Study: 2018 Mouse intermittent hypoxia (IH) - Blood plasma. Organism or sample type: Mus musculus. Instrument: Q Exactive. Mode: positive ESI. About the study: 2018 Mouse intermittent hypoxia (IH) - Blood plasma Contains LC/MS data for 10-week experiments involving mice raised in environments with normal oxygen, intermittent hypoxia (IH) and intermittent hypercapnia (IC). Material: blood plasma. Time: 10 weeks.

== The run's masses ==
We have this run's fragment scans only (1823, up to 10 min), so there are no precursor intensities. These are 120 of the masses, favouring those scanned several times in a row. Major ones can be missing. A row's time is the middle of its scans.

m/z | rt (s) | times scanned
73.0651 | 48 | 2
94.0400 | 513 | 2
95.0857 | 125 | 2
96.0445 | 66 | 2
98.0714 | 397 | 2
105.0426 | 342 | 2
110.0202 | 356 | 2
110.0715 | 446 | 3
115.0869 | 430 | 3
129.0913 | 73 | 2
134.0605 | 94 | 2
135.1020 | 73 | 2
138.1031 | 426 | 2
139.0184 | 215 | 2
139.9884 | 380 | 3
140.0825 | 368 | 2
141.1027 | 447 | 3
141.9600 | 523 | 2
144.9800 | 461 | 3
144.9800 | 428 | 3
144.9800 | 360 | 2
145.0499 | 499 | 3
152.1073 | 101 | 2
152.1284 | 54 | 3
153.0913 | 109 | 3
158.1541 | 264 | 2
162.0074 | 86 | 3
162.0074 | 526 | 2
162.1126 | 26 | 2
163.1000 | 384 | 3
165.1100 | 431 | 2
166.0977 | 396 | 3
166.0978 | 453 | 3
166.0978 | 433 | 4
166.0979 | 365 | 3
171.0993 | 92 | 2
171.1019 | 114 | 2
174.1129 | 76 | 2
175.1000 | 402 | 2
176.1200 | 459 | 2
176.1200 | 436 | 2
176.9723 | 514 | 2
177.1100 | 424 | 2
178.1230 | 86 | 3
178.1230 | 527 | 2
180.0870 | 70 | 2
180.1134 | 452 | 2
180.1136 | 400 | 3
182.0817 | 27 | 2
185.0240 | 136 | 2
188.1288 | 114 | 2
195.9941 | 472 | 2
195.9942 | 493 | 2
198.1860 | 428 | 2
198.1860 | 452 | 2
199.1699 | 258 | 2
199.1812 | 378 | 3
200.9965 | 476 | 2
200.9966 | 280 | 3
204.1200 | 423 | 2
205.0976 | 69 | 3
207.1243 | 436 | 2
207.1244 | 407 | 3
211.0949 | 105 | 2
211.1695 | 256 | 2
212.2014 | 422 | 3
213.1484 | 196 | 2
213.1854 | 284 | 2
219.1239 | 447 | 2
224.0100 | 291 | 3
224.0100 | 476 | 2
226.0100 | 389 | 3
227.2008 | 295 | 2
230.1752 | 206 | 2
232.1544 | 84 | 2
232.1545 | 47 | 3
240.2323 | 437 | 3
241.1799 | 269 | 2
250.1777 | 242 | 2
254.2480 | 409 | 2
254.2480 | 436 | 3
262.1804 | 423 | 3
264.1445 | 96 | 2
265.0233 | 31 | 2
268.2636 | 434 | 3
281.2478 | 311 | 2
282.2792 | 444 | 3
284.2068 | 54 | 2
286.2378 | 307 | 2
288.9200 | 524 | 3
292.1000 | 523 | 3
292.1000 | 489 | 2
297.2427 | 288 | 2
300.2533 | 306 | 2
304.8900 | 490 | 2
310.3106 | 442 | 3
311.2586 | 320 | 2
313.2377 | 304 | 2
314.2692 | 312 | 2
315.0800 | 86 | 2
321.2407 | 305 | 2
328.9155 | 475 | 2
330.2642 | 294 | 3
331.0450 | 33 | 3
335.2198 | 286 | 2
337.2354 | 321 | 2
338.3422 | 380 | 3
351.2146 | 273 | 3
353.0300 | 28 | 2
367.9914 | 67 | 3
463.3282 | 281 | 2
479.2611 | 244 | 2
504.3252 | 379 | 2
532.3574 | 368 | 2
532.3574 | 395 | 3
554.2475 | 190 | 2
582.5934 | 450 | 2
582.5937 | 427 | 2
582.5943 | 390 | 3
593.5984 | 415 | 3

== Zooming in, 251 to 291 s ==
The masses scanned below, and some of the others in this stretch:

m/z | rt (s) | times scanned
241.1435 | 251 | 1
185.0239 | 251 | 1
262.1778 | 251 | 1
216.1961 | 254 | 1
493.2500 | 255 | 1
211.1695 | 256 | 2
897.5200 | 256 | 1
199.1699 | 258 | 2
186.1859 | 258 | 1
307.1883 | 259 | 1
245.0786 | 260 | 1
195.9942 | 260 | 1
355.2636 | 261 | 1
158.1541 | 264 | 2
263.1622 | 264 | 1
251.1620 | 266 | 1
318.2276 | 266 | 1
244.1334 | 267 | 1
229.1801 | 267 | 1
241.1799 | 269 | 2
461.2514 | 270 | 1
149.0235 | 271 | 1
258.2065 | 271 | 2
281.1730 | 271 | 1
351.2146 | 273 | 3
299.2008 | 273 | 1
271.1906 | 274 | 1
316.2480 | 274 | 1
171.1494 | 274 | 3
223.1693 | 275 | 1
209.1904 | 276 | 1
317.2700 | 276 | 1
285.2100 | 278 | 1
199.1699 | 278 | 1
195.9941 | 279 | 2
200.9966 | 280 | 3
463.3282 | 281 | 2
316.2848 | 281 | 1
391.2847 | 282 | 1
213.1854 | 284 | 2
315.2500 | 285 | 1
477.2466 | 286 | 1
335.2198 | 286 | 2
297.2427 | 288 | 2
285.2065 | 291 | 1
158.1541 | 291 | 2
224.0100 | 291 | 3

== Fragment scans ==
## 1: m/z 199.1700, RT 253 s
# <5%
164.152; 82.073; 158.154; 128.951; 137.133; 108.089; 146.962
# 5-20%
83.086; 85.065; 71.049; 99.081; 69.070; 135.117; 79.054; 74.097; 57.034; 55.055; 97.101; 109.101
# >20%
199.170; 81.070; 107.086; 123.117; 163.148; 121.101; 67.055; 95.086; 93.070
The ion is C12H23O2+.
Peak assignments:
55.055: C4H7+
57.034: C3H5O+
67.055: C5H7+
69.070: C5H9+
71.049: C4H7O+
79.054: C6H7+
81.070: C6H9+
83.086: C6H11+
85.065: C5H9O+
93.070: C7H9+
95.086: C7H11+
97.101: C7H13+
99.081: C6H11O+
107.086: C8H11+
109.101: C8H13+ (C4H10O2 lost)
121.101: C9H13+
123.117: C9H15+ (C3H8O2 lost)
135.117: C10H15+
137.133: C10H17+ (C2H6O2 lost)
163.148: C12H19+ (2 H2O lost)
199.170: C12H23O2+ (precursor)

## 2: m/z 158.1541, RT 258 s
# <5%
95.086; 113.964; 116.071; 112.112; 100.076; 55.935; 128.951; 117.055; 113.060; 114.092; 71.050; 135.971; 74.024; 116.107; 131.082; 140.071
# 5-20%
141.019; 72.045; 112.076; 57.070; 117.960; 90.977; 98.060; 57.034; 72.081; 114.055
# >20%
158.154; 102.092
C9H20NO+; most likely C9H19NO as [M+H]+. No structure assigned.
Peak assignments:
57.034: C3H5O+
57.070: C4H9+
71.050: C4H7O+ (C5H13N lost)
72.045: C3H6NO+ (C6H14 lost)
72.081: C4H10N+ (C5H10O lost)
95.086: C7H11+
100.076: C5H10NO+ (C4H10 lost)
102.092: C5H12NO+ (C4H8 lost)
112.112: C7H14N+ (C2H6O lost)
114.092: C6H12NO+ (C3H8 lost)
116.107: C6H14NO+ (C3H6 lost)
158.154: C9H20NO+ (precursor)

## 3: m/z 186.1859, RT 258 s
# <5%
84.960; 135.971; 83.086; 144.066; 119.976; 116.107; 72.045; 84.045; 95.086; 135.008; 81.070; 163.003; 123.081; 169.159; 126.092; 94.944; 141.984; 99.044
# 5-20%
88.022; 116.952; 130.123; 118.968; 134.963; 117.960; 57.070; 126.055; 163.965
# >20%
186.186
Best ion formula, uncertain: C11H24NO+. This spectrum alone may not be enough to confirm it.

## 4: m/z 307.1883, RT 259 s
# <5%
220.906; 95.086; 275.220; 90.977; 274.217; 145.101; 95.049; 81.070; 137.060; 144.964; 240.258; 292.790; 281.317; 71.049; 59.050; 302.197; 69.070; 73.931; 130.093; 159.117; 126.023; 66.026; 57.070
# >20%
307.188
The ion is C16H28NaO4+. This ion alone may not settle the call.

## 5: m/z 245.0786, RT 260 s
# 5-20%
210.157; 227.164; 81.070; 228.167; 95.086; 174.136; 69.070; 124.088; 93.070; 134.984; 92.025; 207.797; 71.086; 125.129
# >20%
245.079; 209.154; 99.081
Best ion formula, uncertain: C12H14NaO4+. This scan alone may not settle the call.

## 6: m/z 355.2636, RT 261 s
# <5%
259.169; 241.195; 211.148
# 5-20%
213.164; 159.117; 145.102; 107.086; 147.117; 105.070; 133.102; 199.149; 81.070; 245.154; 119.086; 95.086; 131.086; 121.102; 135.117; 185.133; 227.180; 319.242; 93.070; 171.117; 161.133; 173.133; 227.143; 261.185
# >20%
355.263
The ion is C24H35O2+. Class: Steroids and steroid derivatives.
Peak assignments:
81.070: C6H9+
93.070: C7H9+
95.086: C7H11+
105.070: C8H9+
107.086: C8H11+
119.086: C9H11+
121.102: C9H13+
131.086: C10H11+
133.102: C10H13+
135.117: C10H15+
145.102: C11H13+
147.117: C11H15+
159.117: C12H15+
161.133: C12H17+
171.117: C13H15+
173.133: C13H17+
185.133: C14H17+
199.149: C15H19+
211.148: C16H19+
213.164: C16H21+
227.143: C16H19O+
227.180: C17H23+
241.195: C18H25+
245.154: C16H21O2+
259.169: C17H23O2+ (C7H12 lost)
261.185: C17H25O2+ (C7H10 lost)
319.242: C24H31+ (2 H2O lost)
355.263: C24H35O2+ (precursor)

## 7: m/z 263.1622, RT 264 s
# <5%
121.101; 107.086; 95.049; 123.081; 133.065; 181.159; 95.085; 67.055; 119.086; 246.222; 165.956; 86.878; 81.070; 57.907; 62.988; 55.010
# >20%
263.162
The ion is C14H24NaO3+. This ion alone may not settle the call.
Peak assignments:
67.055: C5H7+
81.070: C6H9+
95.049: C6H7O+
95.085: C7H11+
107.086: C8H11+
119.086: C9H11+
121.101: C9H13+
123.081: C8H11O+
133.065: C9H9O+
181.159: C12H21O+ (C2H3NaO2 lost)
263.162: C14H24NaO3+ (precursor)

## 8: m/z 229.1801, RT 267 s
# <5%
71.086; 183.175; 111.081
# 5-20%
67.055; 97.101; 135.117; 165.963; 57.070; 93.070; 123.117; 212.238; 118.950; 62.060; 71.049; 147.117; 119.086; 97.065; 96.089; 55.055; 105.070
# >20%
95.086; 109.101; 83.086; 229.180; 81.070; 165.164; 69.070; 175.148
Level 3: related to the [M+H-H2O]+ ion of Dodecanedioic acid, O=C(O)CCCCCCCCCCC(=O)O, with +CH4 (+16.0313 Da). That gives C13H25O3+. The scaffold is a hypothesis.
Peak assignments:
55.055: C4H7+
57.070: C4H9+
67.055: C5H7+
69.070: C5H9+
71.049: C4H7O+
71.086: C5H11+
81.070: C6H9+
83.086: C6H11+
93.070: C7H9+
95.086: C7H11+
97.065: C6H9O+
97.101: C7H13+
105.070: C8H9+
109.101: C8H13+
111.081: C7H11O+
123.117: C9H15+
135.117: C10H15+
147.117: C11H15+
165.164: C12H21+ (CH2O2 + H2O lost)
175.148: C13H19+ (3 H2O lost)
183.175: C12H23O+ (CH2O2 lost)
229.180: C13H25O3+ (precursor)

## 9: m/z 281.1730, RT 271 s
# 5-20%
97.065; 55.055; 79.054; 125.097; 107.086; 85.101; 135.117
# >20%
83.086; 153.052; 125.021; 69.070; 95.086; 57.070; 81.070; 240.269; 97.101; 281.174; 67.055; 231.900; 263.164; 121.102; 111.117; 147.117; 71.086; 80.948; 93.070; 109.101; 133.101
The ion is C14H26NaO4+. This ion alone may not settle the call.
Peak assignments:
55.055: C4H7+
57.070: C4H9+
67.055: C5H7+
69.070: C5H9+
71.086: C5H11+
79.054: C6H7+
81.070: C6H9+
83.086: C6H11+
85.101: C6H13+
93.070: C7H9+
95.086: C7H11+
97.065: C6H9O+
97.101: C7H13+
107.086: C8H11+
109.101: C8H13+
111.117: C8H15+
121.102: C9H13+
125.021: C4H6NaO3+
125.097: C8H13O+
133.101: C10H13+
135.117: C10H15+
147.117: C11H15+
153.052: C6H10NaO3+
281.174: C14H26NaO4+ (precursor)

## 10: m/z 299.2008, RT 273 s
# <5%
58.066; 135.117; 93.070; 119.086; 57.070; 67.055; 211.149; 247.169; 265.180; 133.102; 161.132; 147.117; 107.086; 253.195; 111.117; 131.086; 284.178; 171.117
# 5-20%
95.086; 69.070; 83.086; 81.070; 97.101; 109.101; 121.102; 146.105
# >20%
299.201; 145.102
The ion is C20H27O2+.
Peak assignments:
57.070: C4H9+
67.055: C5H7+
69.070: C5H9+
81.070: C6H9+
83.086: C6H11+
93.070: C7H9+
95.086: C7H11+
97.101: C7H13+
107.086: C8H11+
109.101: C8H13+
119.086: C9H11+
121.102: C9H13+
133.102: C10H13+
135.117: C10H15+
145.102: C11H13+
147.117: C11H15+
161.132: C12H17+
211.149: C16H19+ (C4H8O2 lost)
247.169: C16H23O2+ (C4H4 lost)
253.195: C19H25+ (CH2O2 lost)
299.201: C20H27O2+ (precursor)

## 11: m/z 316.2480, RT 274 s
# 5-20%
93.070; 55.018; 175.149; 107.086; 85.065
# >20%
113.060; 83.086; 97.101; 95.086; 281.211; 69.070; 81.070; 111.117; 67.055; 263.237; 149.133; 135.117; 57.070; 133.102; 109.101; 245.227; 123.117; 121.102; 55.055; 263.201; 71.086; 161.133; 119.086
The ion is C17H34NO4+.
Peak assignments:
55.018: C3H3O+
55.055: C4H7+
57.070: C4H9+
67.055: C5H7+
69.070: C5H9+
71.086: C5H11+
81.070: C6H9+
83.086: C6H11+
85.065: C5H9O+
93.070: C7H9+
95.086: C7H11+
97.101: C7H13+
107.086: C8H11+
109.101: C8H13+
111.117: C8H15+
113.060: C6H9O2+
119.086: C9H11+
121.102: C9H13+
123.117: C9H15+
133.102: C10H13+
135.117: C10H15+
149.133: C11H17+
161.133: C12H17+
263.201: C17H27O2+ (2 H2O + NH3 lost)
281.211: C17H29O3+ (H2O + NH3 lost)

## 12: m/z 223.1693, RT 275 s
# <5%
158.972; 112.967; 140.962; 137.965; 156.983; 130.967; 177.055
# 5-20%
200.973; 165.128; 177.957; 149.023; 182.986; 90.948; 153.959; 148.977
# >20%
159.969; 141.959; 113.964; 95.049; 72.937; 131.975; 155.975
Best ion formula, uncertain: C14H23O2+. This scan alone may not settle the call. Some main peaks are unassigned, so the spectrum may be mixed.

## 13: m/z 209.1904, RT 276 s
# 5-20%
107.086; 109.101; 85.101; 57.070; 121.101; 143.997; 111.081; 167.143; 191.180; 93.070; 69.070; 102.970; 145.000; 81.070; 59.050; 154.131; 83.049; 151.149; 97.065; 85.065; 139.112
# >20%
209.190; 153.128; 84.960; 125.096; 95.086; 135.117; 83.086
The ion is C14H25O+.
Peak assignments:
57.070: C4H9+
59.050: C3H7O+
69.070: C5H9+
81.070: C6H9+
83.049: C5H7O+
83.086: C6H11+
85.065: C5H9O+
85.101: C6H13+
93.070: C7H9+
95.086: C7H11+
97.065: C6H9O+
107.086: C8H11+
109.101: C8H13+
111.081: C7H11O+ (C7H14 lost)
121.101: C9H13+ (C5H12O lost)
125.096: C8H13O+ (C6H12 lost)
135.117: C10H15+ (C4H10O lost)
139.112: C9H15O+ (C5H10 lost)
151.149: C11H19+ (C3H6O lost)
153.128: C10H17O+ (C4H8 lost)
167.143: C11H19O+ (C3H6 lost)
191.180: C14H23+ (H2O lost)
209.190: C14H25O+ (precursor)

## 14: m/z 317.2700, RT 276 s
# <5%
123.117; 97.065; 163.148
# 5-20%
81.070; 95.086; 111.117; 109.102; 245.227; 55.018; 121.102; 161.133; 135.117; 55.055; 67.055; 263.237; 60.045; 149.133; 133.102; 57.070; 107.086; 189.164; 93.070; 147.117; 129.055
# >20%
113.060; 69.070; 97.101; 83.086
C18H37O4+; most likely C18H36O4 as [M+H]+. No structure assigned. Class: Fatty Acyls.
Peak assignments:
55.018: C3H3O+
55.055: C4H7+
57.070: C4H9+
67.055: C5H7+
69.070: C5H9+
81.070: C6H9+
83.086: C6H11+
93.070: C7H9+
95.086: C7H11+
97.065: C6H9O+
97.101: C7H13+
107.086: C8H11+
109.102: C8H13+
111.117: C8H15+
113.060: C6H9O2+
121.102: C9H13+
123.117: C9H15+
129.055: C6H9O3+
133.102: C10H13+
135.117: C10H15+
147.117: C11H15+
149.133: C11H17+
161.133: C12H17+
163.148: C12H19+
245.227: C18H29+
263.237: C18H31O+ (3 H2O lost)

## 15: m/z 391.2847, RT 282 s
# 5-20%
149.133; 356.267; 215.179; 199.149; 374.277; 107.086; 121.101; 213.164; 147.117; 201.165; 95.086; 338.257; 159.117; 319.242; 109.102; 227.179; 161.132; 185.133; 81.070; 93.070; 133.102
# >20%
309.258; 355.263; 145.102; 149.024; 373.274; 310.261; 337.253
C24H38O4, seen as [M+H]+. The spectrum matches 12-Ketolithocholic acid, CC(CCC(=O)O)C1CCC2C3CCC4CC(O)CCC4(C)C3CC(=O)C12C (MSI level 2). (Lipids and lipid-like molecules > Steroids and steroid derivatives).
Peak assignments:
81.070: C6H9+
93.070: C7H9+
95.086: C7H11+
107.086: C8H11+
109.102: C8H13+
121.101: C9H13+
133.102: C10H13+
145.102: C11H13+
147.117: C11H15+
149.133: C11H17+
159.117: C12H15+
161.132: C12H17+
185.133: C14H17+
199.149: C15H19+
201.165: C15H21+
213.164: C16H21+
215.179: C16H23+
227.179: C17H23+
309.258: C23H33+
319.242: C24H31+
337.253: C24H33O+ (3 H2O lost)
355.263: C24H35O2+ (2 H2O lost)
373.274: C24H37O3+ (H2O lost)

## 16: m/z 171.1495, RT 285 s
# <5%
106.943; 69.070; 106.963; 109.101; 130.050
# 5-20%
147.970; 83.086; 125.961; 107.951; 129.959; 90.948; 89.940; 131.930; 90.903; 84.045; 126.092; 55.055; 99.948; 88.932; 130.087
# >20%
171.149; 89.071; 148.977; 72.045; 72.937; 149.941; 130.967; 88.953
C9H19N2O+; most likely C9H18N2O as [M+H]+. No structure assigned.

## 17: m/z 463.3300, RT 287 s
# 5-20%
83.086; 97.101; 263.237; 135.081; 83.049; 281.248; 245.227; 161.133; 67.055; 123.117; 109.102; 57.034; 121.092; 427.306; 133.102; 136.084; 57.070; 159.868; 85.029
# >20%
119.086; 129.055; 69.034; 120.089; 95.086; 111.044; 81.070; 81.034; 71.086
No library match. No formula scored well. Fragments with one fitting formula: 161.133 C12H17+, 135.081 C9H11O+, 133.102 C10H13+, 129.055 C6H9O3+, 123.117 C9H15+, 119.086 C9H11+, 111.044 C6H7O2+, 109.102 C8H13+, 97.101 C7H13+, 95.086 C7H11+, 85.029 C4H5O2+, 83.086 C6H11+, 83.049 C5H7O+, 81.070 C6H9+, 81.034 C5H5O+, 71.086 C5H11+, 69.034 C4H5O+, 67.055 C5H7+, 57.070 C4H9+, 57.034 C3H5O+.

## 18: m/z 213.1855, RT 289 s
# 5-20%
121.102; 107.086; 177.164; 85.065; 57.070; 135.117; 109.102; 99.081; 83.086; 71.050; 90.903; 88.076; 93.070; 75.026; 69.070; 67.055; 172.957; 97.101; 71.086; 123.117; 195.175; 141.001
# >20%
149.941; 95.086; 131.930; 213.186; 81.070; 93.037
C13H25O2+; most likely C13H24O2 as [M+H]+. No structure assigned.
Peak assignments:
57.070: C4H9+
67.055: C5H7+
69.070: C5H9+
71.050: C4H7O+
71.086: C5H11+
81.070: C6H9+
83.086: C6H11+
85.065: C5H9O+
93.070: C7H9+
95.086: C7H11+
97.101: C7H13+
99.081: C6H11O+
107.086: C8H11+
109.102: C8H13+
123.117: C9H15+ (C4H10O2 lost)
135.117: C10H15+
177.164: C13H21+ (2 H2O lost)
195.175: C13H23O+ (H2O lost)
213.186: C13H25O2+ (precursor)

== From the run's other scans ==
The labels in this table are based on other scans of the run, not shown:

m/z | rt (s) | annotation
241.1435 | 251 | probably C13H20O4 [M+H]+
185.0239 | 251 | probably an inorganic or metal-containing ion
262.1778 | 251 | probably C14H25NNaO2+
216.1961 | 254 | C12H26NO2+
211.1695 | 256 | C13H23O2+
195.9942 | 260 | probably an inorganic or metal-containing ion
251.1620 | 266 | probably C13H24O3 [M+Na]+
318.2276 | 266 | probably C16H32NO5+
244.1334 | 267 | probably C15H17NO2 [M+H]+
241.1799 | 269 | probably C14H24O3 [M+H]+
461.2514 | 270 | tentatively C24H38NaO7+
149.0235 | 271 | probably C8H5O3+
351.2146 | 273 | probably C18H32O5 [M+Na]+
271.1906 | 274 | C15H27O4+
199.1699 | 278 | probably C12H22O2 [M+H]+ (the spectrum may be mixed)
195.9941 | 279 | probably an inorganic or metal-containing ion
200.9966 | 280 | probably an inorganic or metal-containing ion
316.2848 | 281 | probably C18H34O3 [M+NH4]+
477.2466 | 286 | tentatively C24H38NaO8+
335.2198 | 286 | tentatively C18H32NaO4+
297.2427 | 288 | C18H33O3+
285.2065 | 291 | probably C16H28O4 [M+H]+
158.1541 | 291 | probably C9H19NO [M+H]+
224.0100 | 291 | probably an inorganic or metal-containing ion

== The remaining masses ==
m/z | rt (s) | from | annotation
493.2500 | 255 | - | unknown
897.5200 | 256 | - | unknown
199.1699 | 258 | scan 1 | C12H23O2+
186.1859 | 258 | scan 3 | tentatively C11H24NO+
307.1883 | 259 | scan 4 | probably C16H28NaO4+
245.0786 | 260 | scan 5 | tentatively C12H14NaO4+
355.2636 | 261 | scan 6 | C24H35O2+
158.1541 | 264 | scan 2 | probably C9H19NO [M+H]+
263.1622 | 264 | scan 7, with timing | probably [M+Na]+ of the molecule that gives 241.1799 (C14H24O3)
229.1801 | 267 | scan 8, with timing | probably [M+H]+ of the molecule that gives 251.1620 (C13H24O3)
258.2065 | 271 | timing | probably [M+NH4]+ of the molecule that gives 241.1799 (C14H24O3)
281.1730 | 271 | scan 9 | probably C14H26NaO4+
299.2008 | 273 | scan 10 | C20H27O2+
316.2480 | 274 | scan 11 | C17H34NO4+
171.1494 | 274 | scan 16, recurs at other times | probably C9H18N2O [M+H]+ (perhaps background, or a peak's tail)
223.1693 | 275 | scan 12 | tentatively C14H23O2+ (the spectrum may be mixed)
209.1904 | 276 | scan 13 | C14H25O+
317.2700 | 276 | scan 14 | probably C18H36O4 [M+H]+
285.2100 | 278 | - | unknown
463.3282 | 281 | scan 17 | unknown
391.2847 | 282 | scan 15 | putatively 12-Ketolithocholic acid, C24H38O4 [M+H]+
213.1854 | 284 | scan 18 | probably C13H24O2 [M+H]+
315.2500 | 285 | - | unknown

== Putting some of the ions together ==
- At 266 s, 2 masses probably come from one molecule, C13H24O3: 251.1620 [M+Na]+ and 229.1801 [M+H]+.
- At 269 s, 3 masses probably come from one molecule, C14H24O3: 241.1799 [M+H]+, 263.1622 [M+Na]+ and 258.2065 [M+NH4]+.